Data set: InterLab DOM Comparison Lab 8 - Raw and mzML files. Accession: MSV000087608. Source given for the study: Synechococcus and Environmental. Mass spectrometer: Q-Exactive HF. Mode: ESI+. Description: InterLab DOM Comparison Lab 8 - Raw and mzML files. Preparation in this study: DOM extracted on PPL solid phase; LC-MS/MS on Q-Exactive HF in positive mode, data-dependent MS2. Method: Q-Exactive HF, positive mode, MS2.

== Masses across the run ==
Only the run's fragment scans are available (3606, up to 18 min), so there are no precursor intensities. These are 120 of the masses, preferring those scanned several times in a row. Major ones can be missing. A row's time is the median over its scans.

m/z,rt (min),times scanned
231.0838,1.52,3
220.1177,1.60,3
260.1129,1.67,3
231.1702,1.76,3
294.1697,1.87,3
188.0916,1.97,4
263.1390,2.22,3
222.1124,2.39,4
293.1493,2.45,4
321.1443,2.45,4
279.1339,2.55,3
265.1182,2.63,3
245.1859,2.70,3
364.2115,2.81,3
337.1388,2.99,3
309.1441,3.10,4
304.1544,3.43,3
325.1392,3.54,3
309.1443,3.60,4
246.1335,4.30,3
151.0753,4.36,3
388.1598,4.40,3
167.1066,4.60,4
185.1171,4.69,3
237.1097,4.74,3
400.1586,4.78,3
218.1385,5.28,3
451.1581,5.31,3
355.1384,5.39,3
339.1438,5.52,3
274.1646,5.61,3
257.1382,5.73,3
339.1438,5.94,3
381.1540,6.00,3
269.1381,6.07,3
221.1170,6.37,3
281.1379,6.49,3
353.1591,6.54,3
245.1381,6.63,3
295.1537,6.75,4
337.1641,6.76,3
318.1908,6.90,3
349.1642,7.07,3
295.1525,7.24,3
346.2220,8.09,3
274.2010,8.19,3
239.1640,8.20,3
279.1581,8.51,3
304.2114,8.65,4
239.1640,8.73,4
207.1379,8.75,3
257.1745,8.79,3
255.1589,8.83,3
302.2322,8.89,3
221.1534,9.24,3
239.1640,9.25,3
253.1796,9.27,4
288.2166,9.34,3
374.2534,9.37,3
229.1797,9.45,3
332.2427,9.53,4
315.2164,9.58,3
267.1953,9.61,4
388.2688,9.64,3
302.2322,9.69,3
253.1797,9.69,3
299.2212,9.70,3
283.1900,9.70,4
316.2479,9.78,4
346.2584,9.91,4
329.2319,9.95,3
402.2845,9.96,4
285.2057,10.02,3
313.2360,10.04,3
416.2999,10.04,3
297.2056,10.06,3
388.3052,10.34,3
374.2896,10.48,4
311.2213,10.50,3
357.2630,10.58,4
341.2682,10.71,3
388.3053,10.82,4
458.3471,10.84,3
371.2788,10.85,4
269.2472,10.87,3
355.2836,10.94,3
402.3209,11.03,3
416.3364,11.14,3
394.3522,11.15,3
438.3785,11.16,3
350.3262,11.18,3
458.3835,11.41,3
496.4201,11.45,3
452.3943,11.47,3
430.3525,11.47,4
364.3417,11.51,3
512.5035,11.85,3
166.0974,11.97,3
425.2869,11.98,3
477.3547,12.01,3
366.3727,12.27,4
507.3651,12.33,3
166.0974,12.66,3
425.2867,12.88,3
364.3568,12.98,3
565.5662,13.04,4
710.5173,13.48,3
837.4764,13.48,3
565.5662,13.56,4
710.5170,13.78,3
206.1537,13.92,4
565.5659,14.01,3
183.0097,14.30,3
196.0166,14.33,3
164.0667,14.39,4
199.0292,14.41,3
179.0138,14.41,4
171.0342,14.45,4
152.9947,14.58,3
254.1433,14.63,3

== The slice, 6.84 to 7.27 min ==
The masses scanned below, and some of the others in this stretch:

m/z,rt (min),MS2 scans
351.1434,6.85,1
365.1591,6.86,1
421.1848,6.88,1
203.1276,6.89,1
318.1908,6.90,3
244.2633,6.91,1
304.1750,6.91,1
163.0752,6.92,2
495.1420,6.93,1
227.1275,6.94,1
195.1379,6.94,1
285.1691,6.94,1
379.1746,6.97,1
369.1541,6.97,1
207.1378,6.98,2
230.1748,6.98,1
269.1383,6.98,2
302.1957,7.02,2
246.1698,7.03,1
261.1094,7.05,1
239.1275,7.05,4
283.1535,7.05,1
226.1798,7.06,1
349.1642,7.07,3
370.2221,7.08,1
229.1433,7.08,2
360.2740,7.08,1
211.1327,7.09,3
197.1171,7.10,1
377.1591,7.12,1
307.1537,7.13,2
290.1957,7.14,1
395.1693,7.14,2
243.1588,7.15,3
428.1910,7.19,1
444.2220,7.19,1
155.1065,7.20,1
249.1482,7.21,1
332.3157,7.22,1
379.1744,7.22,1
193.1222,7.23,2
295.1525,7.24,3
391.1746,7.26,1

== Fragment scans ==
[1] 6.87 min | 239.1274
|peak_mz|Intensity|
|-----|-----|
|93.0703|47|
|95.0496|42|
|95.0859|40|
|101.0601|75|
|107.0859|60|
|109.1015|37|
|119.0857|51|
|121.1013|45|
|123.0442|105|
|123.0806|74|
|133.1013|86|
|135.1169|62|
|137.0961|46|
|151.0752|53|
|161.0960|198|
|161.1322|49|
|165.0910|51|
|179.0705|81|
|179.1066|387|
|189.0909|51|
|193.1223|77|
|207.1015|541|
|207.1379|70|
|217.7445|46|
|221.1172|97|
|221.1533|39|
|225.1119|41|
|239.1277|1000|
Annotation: Likely formula C13H18O4 ([M+H]+, ion C13H19O4+).
Peak formulas, by exact mass: m/z 93.0703 C7H9+; m/z 95.0496 C6H7O+; m/z 95.0859 C7H11+; m/z 101.0601 C5H9O2+; m/z 107.0859 C8H11+; m/z 109.1015 C8H13+; m/z 119.0857 C9H11+; m/z 121.1013 C9H13+; m/z 123.0442 C7H7O2+; m/z 123.0806 C8H11O+; m/z 133.1013 C10H13+; m/z 135.1169 C10H15+; m/z 137.0961 C9H13O+; m/z 151.0752 C9H11O2+; m/z 161.0960 C11H13O+; m/z 161.1322 C12H17+; m/z 165.0910 C10H13O2+; m/z 179.0705 C10H11O3+; m/z 179.1066 C11H15O2+; m/z 189.0909 C12H13O2+; m/z 193.1223 C12H17O2+; m/z 207.1015 C12H15O3+; m/z 221.1172 C13H17O3+; m/z 225.1119 C12H17O4+; m/z 239.1277 C13H19O4+ (precursor)

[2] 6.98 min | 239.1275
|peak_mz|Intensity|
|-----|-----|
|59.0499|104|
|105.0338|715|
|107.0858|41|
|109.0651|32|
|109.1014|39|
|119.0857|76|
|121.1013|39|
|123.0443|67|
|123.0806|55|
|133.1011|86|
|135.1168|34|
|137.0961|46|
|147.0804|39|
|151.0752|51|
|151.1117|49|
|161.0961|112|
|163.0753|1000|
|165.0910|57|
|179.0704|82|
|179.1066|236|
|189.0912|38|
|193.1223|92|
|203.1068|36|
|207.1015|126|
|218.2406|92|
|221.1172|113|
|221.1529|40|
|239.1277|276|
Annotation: Likely formula C13H18O4 ([M+H]+, ion C13H19O4+).
Peak formulas, by exact mass: m/z 59.0499 C3H7O+; m/z 105.0338 C7H5O+; m/z 107.0858 C8H11+; m/z 119.0857 C9H11+; m/z 123.0443 C7H7O2+; m/z 123.0806 C8H11O+; m/z 133.1011 C10H13+; m/z 137.0961 C9H13O+; m/z 151.0752 C9H11O2+; m/z 151.1117 C10H15O+; m/z 161.0961 C11H13O+; m/z 163.0753 C10H11O2+; m/z 165.0910 C10H13O2+; m/z 179.0704 C10H11O3+; m/z 179.1066 C11H15O2+; m/z 193.1223 C12H17O2+; m/z 207.1015 C12H15O3+; m/z 221.1172 C13H17O3+; m/z 239.1277 C13H19O4+ (precursor)

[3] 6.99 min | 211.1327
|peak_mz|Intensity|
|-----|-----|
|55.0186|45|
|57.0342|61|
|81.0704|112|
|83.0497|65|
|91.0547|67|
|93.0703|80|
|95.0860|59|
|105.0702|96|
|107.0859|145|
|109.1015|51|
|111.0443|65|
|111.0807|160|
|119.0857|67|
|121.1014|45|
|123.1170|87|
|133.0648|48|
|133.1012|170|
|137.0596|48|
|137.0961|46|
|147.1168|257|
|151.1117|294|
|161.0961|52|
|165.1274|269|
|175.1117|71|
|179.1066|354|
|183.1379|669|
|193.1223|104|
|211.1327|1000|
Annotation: Level 3: related to the [M+H]+ ion of Methyl jasmonate, CCC=CCC1C(=O)CCC1CC(=O)OC, with -CH2 (-14.0157 Da). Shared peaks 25, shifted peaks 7. Likely C12H18O3, observed as [M+H]+. The link is tentative.
Peak formulas, by exact mass: m/z 57.0342 C3H5O+; m/z 81.0704 C6H9+; m/z 83.0497 C5H7O+; m/z 91.0547 C7H7+; m/z 93.0703 C7H9+; m/z 95.0860 C7H11+; m/z 105.0702 C8H9+; m/z 107.0859 C8H11+; m/z 109.1015 C8H13+; m/z 111.0807 C7H11O+; m/z 119.0857 C9H11+; m/z 121.1014 C9H13+; m/z 123.1170 C9H15+; m/z 133.1012 C10H13+; m/z 137.0596 C8H9O2+; m/z 137.0961 C9H13O+; m/z 147.1168 C11H15+; m/z 151.1117 C10H15O+; m/z 161.0961 C11H13O+; m/z 165.1274 C11H17O+; m/z 175.1117 C12H15O+; m/z 179.1066 C11H15O2+; m/z 193.1223 C12H17O2+; m/z 211.1327 C12H19O3+ (precursor)

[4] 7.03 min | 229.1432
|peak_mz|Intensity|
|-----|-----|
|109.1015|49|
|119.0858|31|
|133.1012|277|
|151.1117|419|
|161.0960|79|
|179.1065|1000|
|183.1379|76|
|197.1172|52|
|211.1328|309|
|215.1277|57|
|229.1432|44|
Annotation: The ion is C12H21O4+.
Peak formulas, by exact mass: m/z 109.1015 C8H13+; m/z 133.1012 C10H13+; m/z 151.1117 C10H15O+; m/z 161.0960 C11H13O+; m/z 179.1065 C11H15O2+; m/z 183.1379 C11H19O2+; m/z 197.1172 C11H17O3+; m/z 211.1328 C12H19O3+; m/z 215.1277 C11H19O4+; m/z 229.1432 C12H21O4+ (precursor)

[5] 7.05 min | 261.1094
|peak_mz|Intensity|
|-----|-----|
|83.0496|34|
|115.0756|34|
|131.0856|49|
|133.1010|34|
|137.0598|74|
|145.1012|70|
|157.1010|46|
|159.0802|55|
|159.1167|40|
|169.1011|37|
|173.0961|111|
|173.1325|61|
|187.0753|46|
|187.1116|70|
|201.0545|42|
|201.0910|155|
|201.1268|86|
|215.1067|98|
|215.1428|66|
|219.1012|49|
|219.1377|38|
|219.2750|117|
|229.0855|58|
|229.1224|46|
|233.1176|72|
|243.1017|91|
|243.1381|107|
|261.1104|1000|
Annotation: Tentative composition C13H18NaO4+.
Peak formulas, by exact mass: m/z 83.0496 C5H7O+; m/z 115.0756 C6H11O2+; m/z 131.0856 C10H11+; m/z 133.1010 C10H13+; m/z 137.0598 C8H9O2+; m/z 145.1012 C11H13+; m/z 157.1010 C12H13+; m/z 159.0802 C11H11O+; m/z 159.1167 C12H15+; m/z 169.1011 C13H13+; m/z 173.0961 C12H13O+; m/z 187.0753 C12H11O2+; m/z 187.1116 C13H15O+; m/z 201.0910 C13H13O2+; m/z 219.1012 C13H15O3+; m/z 261.1104 C13H18NaO4+ (precursor)

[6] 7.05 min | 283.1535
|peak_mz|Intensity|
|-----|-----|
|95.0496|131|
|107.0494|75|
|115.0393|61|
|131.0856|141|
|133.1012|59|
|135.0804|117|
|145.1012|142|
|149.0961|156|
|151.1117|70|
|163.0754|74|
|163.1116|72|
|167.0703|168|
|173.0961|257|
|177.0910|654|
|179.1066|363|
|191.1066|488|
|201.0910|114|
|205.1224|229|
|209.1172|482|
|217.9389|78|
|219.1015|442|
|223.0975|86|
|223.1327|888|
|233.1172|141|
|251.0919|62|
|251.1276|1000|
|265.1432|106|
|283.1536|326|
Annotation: The ion is C15H23O5+.
Peak formulas, by exact mass: m/z 95.0496 C6H7O+; m/z 107.0494 C7H7O+; m/z 115.0393 C5H7O3+; m/z 131.0856 C10H11+; m/z 133.1012 C10H13+; m/z 135.0804 C9H11O+; m/z 145.1012 C11H13+; m/z 149.0961 C10H13O+; m/z 151.1117 C10H15O+; m/z 163.0754 C10H11O2+; m/z 163.1116 C11H15O+; m/z 167.0703 C9H11O3+; m/z 173.0961 C12H13O+; m/z 177.0910 C11H13O2+; m/z 179.1066 C11H15O2+; m/z 191.1066 C12H15O2+; m/z 201.0910 C13H13O2+; m/z 205.1224 C13H17O2+; m/z 209.1172 C12H17O3+; m/z 219.1015 C13H15O3+; m/z 223.0975 C12H15O4+; m/z 223.1327 C13H19O3+; m/z 233.1172 C14H17O3+; m/z 251.1276 C14H19O4+; m/z 265.1432 C15H21O4+; m/z 283.1536 C15H23O5+ (precursor)

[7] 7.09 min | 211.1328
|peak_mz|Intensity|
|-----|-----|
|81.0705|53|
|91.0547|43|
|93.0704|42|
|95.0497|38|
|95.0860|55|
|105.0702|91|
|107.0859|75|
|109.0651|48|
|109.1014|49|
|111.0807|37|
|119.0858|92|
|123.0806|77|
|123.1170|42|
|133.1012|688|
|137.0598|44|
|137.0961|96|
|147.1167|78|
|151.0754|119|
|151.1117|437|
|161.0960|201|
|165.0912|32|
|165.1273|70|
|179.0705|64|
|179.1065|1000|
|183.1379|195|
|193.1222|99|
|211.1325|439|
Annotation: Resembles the [M+H]+ spectrum of Methyl jasmonate (CCC=CCC1C(=O)CCC1CC(=O)OC, m/z 225.1485); the precursor differs by -CH2. (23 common, 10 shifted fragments) So [M+H]+ of C12H18O3. Most simply one CH2 fewer (demethylated form or lower homolog), position undetermined. Treat the relationship as a lead only.
Peak formulas, by exact mass: m/z 81.0705 C6H9+; m/z 91.0547 C7H7+; m/z 93.0704 C7H9+; m/z 95.0497 C6H7O+; m/z 95.0860 C7H11+; m/z 105.0702 C8H9+; m/z 107.0859 C8H11+; m/z 109.0651 C7H9O+; m/z 109.1014 C8H13+; m/z 111.0807 C7H11O+; m/z 119.0858 C9H11+; m/z 123.0806 C8H11O+; m/z 123.1170 C9H15+; m/z 133.1012 C10H13+; m/z 137.0598 C8H9O2+; m/z 137.0961 C9H13O+; m/z 147.1167 C11H15+; m/z 151.0754 C9H11O2+; m/z 151.1117 C10H15O+; m/z 161.0960 C11H13O+; m/z 165.0912 C10H13O2+; m/z 165.1273 C11H17O+; m/z 179.1065 C11H15O2+; m/z 193.1222 C12H17O2+; m/z 211.1325 C12H19O3+ (precursor)

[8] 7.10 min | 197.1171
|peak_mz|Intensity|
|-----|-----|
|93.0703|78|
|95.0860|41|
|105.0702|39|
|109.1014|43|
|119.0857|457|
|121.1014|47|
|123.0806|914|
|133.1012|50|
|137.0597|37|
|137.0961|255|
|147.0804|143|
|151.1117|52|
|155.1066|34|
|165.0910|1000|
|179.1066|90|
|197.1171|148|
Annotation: The ion is C11H17O3+.
Peak formulas, by exact mass: m/z 93.0703 C7H9+; m/z 95.0860 C7H11+; m/z 109.1014 C8H13+; m/z 119.0857 C9H11+; m/z 121.1014 C9H13+; m/z 123.0806 C8H11O+; m/z 133.1012 C10H13+; m/z 137.0961 C9H13O+; m/z 147.0804 C10H11O+; m/z 151.1117 C10H15O+; m/z 165.0910 C10H13O2+; m/z 179.1066 C11H15O2+; m/z 197.1171 C11H17O3+ (precursor)

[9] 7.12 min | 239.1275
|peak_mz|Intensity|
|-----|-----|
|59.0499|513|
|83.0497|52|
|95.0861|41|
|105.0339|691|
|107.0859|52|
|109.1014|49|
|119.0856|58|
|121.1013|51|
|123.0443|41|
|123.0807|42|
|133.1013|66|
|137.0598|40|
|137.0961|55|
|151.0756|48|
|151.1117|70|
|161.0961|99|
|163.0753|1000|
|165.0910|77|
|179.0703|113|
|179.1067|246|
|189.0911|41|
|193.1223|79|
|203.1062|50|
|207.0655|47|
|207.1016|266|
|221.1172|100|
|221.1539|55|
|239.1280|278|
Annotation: Likely formula C13H18O4 ([M+H]+, ion C13H19O4+). Likely class: Benzene and substituted derivatives.
Peak formulas, by exact mass: m/z 59.0499 C3H7O+; m/z 83.0497 C5H7O+; m/z 95.0861 C7H11+; m/z 105.0339 C7H5O+; m/z 107.0859 C8H11+; m/z 109.1014 C8H13+; m/z 119.0856 C9H11+; m/z 121.1013 C9H13+; m/z 123.0443 C7H7O2+; m/z 123.0807 C8H11O+; m/z 133.1013 C10H13+; m/z 137.0598 C8H9O2+; m/z 137.0961 C9H13O+; m/z 151.0756 C9H11O2+; m/z 151.1117 C10H15O+; m/z 161.0961 C11H13O+; m/z 163.0753 C10H11O2+; m/z 165.0910 C10H13O2+; m/z 179.0703 C10H11O3+; m/z 179.1067 C11H15O2+; m/z 189.0911 C12H13O2+; m/z 193.1223 C12H17O2+; m/z 203.1062 C13H15O2+; m/z 207.1016 C12H15O3+; m/z 221.1172 C13H17O3+; m/z 239.1280 C13H19O4+ (precursor)

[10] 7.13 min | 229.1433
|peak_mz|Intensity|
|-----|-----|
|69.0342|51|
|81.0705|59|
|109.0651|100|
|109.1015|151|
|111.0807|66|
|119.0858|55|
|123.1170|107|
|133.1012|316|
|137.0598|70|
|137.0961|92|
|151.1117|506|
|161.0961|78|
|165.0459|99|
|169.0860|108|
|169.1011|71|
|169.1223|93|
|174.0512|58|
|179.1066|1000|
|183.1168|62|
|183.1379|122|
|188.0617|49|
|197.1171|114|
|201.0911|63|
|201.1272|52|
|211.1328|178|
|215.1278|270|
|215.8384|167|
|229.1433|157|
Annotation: Likely formula C12H20O4 ([M+H]+, ion C12H21O4+).
Peak formulas, by exact mass: m/z 69.0342 C4H5O+; m/z 81.0705 C6H9+; m/z 109.0651 C7H9O+; m/z 109.1015 C8H13+; m/z 111.0807 C7H11O+; m/z 119.0858 C9H11+; m/z 123.1170 C9H15+; m/z 133.1012 C10H13+; m/z 137.0961 C9H13O+; m/z 151.1117 C10H15O+; m/z 161.0961 C11H13O+; m/z 169.0860 C9H13O3+; m/z 169.1223 C10H17O2+; m/z 179.1066 C11H15O2+; m/z 183.1379 C11H19O2+; m/z 197.1171 C11H17O3+; m/z 211.1328 C12H19O3+; m/z 215.1278 C11H19O4+; m/z 229.1433 C12H21O4+ (precursor)

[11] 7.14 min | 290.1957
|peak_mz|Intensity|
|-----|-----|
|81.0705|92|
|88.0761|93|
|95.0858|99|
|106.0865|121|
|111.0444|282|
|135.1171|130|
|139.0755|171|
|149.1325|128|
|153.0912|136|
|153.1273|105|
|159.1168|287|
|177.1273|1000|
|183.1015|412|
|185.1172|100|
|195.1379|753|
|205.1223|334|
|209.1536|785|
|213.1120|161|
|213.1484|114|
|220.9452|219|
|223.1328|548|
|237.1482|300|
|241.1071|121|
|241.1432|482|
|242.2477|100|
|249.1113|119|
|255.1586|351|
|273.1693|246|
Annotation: Likely formula C14H24O5 ([M+NH4]+, ion C14H28NO5+).
Peak formulas, by exact mass: m/z 81.0705 C6H9+; m/z 95.0858 C7H11+; m/z 111.0444 C6H7O2+; m/z 135.1171 C10H15+; m/z 139.0755 C8H11O2+; m/z 149.1325 C11H17+; m/z 153.0912 C9H13O2+; m/z 153.1273 C10H17O+; m/z 159.1168 C12H15+; m/z 177.1273 C12H17O+; m/z 185.1172 C10H17O3+; m/z 195.1379 C12H19O2+; m/z 205.1223 C13H17O2+; m/z 209.1536 C13H21O2+; m/z 213.1120 C11H17O4+; m/z 213.1484 C12H21O3+; m/z 223.1328 C13H19O3+; m/z 237.1482 C14H21O3+; m/z 241.1432 C13H21O4+; m/z 255.1586 C14H23O4+; m/z 273.1693 C14H25O5+

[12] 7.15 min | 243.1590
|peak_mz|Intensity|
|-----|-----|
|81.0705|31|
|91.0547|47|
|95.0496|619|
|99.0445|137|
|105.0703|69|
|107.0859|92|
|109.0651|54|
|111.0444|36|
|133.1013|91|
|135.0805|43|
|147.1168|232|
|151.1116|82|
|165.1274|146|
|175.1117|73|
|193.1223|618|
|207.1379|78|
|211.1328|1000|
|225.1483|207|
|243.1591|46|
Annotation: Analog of Methyl jasmonate (CCC=CCC1C(=O)CCC1CC(=O)OC); mass difference +18.0106, +H2O. 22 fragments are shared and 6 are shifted. That gives C13H23O4+. The formula is firmer than the structure.
Peak formulas, by exact mass: m/z 81.0705 C6H9+; m/z 91.0547 C7H7+; m/z 95.0496 C6H7O+; m/z 105.0703 C8H9+; m/z 107.0859 C8H11+; m/z 109.0651 C7H9O+; m/z 133.1013 C10H13+; m/z 147.1168 C11H15+; m/z 151.1116 C10H15O+; m/z 165.1274 C11H17O+; m/z 175.1117 C12H15O+; m/z 193.1223 C12H17O2+; m/z 207.1379 C13H19O2+; m/z 211.1328 C12H19O3+; m/z 225.1483 C13H21O3+; m/z 243.1591 C13H23O4+ (precursor)

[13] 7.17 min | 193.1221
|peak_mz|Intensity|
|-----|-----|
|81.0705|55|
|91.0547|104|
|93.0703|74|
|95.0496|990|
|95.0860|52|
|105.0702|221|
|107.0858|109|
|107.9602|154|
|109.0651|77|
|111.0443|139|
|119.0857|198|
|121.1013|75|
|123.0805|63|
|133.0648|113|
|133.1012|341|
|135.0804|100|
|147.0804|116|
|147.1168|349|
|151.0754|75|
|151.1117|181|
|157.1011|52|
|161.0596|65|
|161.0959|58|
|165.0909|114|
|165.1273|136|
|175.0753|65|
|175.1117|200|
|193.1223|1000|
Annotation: The ion is C12H17O2+.
Peak formulas, by exact mass: m/z 81.0705 C6H9+; m/z 91.0547 C7H7+; m/z 93.0703 C7H9+; m/z 95.0496 C6H7O+; m/z 95.0860 C7H11+; m/z 105.0702 C8H9+; m/z 107.0858 C8H11+; m/z 109.0651 C7H9O+; m/z 111.0443 C6H7O2+; m/z 119.0857 C9H11+; m/z 121.1013 C9H13+; m/z 123.0805 C8H11O+; m/z 133.0648 C9H9O+; m/z 133.1012 C10H13+; m/z 135.0804 C9H11O+; m/z 147.0804 C10H11O+; m/z 147.1168 C11H15+; m/z 151.0754 C9H11O2+; m/z 151.1117 C10H15O+; m/z 157.1011 C12H13+; m/z 161.0959 C11H13O+; m/z 165.0909 C10H13O2+; m/z 165.1273 C11H17O+; m/z 175.1117 C12H15O+; m/z 193.1223 C12H17O2+ (precursor)

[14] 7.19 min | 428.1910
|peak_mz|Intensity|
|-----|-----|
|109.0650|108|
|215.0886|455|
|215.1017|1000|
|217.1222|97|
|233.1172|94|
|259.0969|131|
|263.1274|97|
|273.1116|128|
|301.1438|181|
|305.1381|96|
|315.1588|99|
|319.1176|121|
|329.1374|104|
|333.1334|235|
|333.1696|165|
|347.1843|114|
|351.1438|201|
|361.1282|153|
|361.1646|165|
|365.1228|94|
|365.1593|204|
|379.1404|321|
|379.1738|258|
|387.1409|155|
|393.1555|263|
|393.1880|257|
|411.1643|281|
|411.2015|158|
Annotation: Tentative composition C20H30NO9+. This spectrum alone may not be enough to confirm it.

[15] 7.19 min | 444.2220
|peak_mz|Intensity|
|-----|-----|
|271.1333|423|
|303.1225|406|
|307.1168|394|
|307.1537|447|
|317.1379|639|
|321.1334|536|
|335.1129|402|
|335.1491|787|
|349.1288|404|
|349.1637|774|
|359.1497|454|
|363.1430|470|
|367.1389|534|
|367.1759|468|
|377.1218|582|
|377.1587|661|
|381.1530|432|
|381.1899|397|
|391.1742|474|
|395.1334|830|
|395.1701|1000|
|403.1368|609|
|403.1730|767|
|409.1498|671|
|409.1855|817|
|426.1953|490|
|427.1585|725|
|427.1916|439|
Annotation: Tentative composition C21H34NO9+.

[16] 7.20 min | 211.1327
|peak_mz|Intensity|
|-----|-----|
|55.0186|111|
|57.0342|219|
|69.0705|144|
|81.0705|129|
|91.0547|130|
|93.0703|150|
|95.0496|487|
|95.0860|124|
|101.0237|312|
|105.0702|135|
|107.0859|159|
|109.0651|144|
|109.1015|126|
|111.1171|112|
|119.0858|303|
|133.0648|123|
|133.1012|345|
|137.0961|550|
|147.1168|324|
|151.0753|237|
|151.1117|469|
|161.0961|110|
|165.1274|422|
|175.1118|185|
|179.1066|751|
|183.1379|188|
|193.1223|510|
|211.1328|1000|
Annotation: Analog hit: Methyl jasmonate | CCC=CCC1C(=O)CCC1CC(=O)OC | [M+H]+ | delta -14.0157 | -CH2. (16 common, 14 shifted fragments) Formula C12H18O3, [M+H]+. Most simply one CH2 fewer (demethylated form or lower homolog), position undetermined. The formula is firmer than the structure.
Peak formulas, by exact mass: m/z 57.0342 C3H5O+; m/z 69.0705 C5H9+; m/z 81.0705 C6H9+; m/z 91.0547 C7H7+; m/z 93.0703 C7H9+; m/z 95.0496 C6H7O+; m/z 95.0860 C7H11+; m/z 105.0702 C8H9+; m/z 107.0859 C8H11+; m/z 109.0651 C7H9O+; m/z 109.1015 C8H13+; m/z 119.0858 C9H11+; m/z 133.1012 C10H13+; m/z 137.0961 C9H13O+; m/z 147.1168 C11H15+; m/z 151.0753 C9H11O2+; m/z 151.1117 C10H15O+; m/z 161.0961 C11H13O+; m/z 165.1274 C11H17O+; m/z 175.1118 C12H15O+; m/z 179.1066 C11H15O2+; m/z 193.1223 C12H17O2+; m/z 211.1328 C12H19O3+ (precursor)

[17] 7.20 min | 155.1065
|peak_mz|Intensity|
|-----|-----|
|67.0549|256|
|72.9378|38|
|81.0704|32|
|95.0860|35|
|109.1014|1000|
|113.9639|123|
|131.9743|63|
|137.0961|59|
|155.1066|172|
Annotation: Likely formula C9H14O2 ([M+H]+, ion C9H15O2+).
Peak formulas, by exact mass: m/z 67.0549 C5H7+; m/z 109.1014 C8H13+; m/z 137.0961 C9H13O+; m/z 155.1066 C9H15O2+ (precursor)

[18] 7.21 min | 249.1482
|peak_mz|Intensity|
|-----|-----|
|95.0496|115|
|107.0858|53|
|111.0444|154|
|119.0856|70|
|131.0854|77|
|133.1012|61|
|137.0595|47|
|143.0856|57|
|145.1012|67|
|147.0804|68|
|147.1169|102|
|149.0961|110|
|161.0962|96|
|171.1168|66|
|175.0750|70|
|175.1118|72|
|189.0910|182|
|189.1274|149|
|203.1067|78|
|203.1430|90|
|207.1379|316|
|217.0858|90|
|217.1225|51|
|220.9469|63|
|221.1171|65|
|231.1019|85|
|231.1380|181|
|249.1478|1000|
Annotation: The ion is C15H21O3+.
Peak formulas, by exact mass: m/z 95.0496 C6H7O+; m/z 107.0858 C8H11+; m/z 111.0444 C6H7O2+; m/z 119.0856 C9H11+; m/z 131.0854 C10H11+; m/z 133.1012 C10H13+; m/z 137.0595 C8H9O2+; m/z 143.0856 C11H11+; m/z 145.1012 C11H13+; m/z 147.0804 C10H11O+; m/z 147.1169 C11H15+; m/z 149.0961 C10H13O+; m/z 161.0962 C11H13O+; m/z 171.1168 C13H15+; m/z 175.0750 C11H11O2+; m/z 175.1118 C12H15O+; m/z 189.0910 C12H13O2+; m/z 189.1274 C13H17O+; m/z 203.1067 C13H15O2+; m/z 203.1430 C14H19O+; m/z 207.1379 C13H19O2+; m/z 217.1225 C14H17O2+; m/z 221.1171 C13H17O3+; m/z 231.1380 C15H19O2+; m/z 249.1478 C15H21O3+ (precursor)

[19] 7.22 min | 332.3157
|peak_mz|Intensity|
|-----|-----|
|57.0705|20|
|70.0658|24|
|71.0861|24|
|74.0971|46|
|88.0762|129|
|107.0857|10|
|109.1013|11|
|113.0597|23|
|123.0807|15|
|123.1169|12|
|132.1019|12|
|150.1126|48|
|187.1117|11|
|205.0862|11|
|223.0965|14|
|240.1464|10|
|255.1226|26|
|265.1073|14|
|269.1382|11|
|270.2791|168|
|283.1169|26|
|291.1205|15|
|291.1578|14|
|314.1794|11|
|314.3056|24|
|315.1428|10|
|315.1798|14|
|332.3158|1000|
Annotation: The ion is C19H42NO3+.
Peak formulas, by exact mass: m/z 57.0705 C4H9+; m/z 70.0658 C4H8N+; m/z 71.0861 C5H11+; m/z 74.0971 C4H12N+; m/z 88.0762 C4H10NO+; m/z 107.0857 C8H11+; m/z 109.1013 C8H13+; m/z 113.0597 C6H9O2+; m/z 123.0807 C8H11O+; m/z 123.1169 C9H15+; m/z 132.1019 C6H14NO2+; m/z 150.1126 C6H16NO3+; m/z 270.2791 C17H36NO+; m/z 314.3056 C19H40NO2+; m/z 332.3158 C19H42NO3+ (precursor)

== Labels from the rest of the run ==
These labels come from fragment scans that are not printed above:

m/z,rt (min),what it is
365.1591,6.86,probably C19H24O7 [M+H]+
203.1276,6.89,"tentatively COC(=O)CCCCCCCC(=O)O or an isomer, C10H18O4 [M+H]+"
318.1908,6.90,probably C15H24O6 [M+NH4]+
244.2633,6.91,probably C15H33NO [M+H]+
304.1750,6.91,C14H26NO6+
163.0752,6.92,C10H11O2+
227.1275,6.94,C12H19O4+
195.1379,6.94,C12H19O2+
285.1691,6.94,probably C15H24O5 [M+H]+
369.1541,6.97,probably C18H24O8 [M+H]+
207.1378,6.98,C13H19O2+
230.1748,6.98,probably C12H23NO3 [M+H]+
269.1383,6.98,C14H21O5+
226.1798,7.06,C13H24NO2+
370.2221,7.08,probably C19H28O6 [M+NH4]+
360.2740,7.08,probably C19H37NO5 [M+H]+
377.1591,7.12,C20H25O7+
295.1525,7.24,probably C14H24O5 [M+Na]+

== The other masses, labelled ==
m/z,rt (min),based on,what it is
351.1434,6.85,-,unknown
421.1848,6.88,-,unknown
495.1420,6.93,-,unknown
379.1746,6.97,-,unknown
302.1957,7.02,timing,probably [M+NH4]+ of the molecule that gives 285.1691 (C15H24O5)
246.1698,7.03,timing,probably [M+NH4]+ of the molecule that gives 229.1433 (C12H20O4)
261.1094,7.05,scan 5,tentatively C13H18NaO4+
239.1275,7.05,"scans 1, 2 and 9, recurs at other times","probably C13H18O4 [M+H]+ (perhaps background, or a peak's tail)"
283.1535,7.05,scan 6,C15H23O5+
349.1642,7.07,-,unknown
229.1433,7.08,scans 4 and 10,probably C12H20O4 [M+H]+
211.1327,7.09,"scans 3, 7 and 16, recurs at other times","probably C12H18O3 [M+H]+ (perhaps background, or a peak's tail)"
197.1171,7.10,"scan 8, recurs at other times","C11H17O3+ (perhaps background, or a peak's tail)"
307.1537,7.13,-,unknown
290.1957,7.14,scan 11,probably C14H24O5 [M+NH4]+
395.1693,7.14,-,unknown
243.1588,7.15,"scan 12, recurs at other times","C13H23O4+ (perhaps background, or a peak's tail)"
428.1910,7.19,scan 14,tentatively C20H30NO9+
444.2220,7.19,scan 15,tentatively C21H34NO9+
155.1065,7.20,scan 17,probably C9H14O2 [M+H]+
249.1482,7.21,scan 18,C15H21O3+
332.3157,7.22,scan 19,C19H42NO3+
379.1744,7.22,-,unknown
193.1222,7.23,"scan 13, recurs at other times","C12H17O2+ (perhaps background, or a peak's tail)"
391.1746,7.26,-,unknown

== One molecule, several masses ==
- At 6.94 min, 2 masses probably come from one molecule, C15H24O5: 285.1691 [M+H]+ and 302.1957 [M+NH4]+.
- At 7.08 min, 2 masses probably come from one molecule, C12H20O4: 229.1433 [M+H]+ and 246.1698 [M+NH4]+.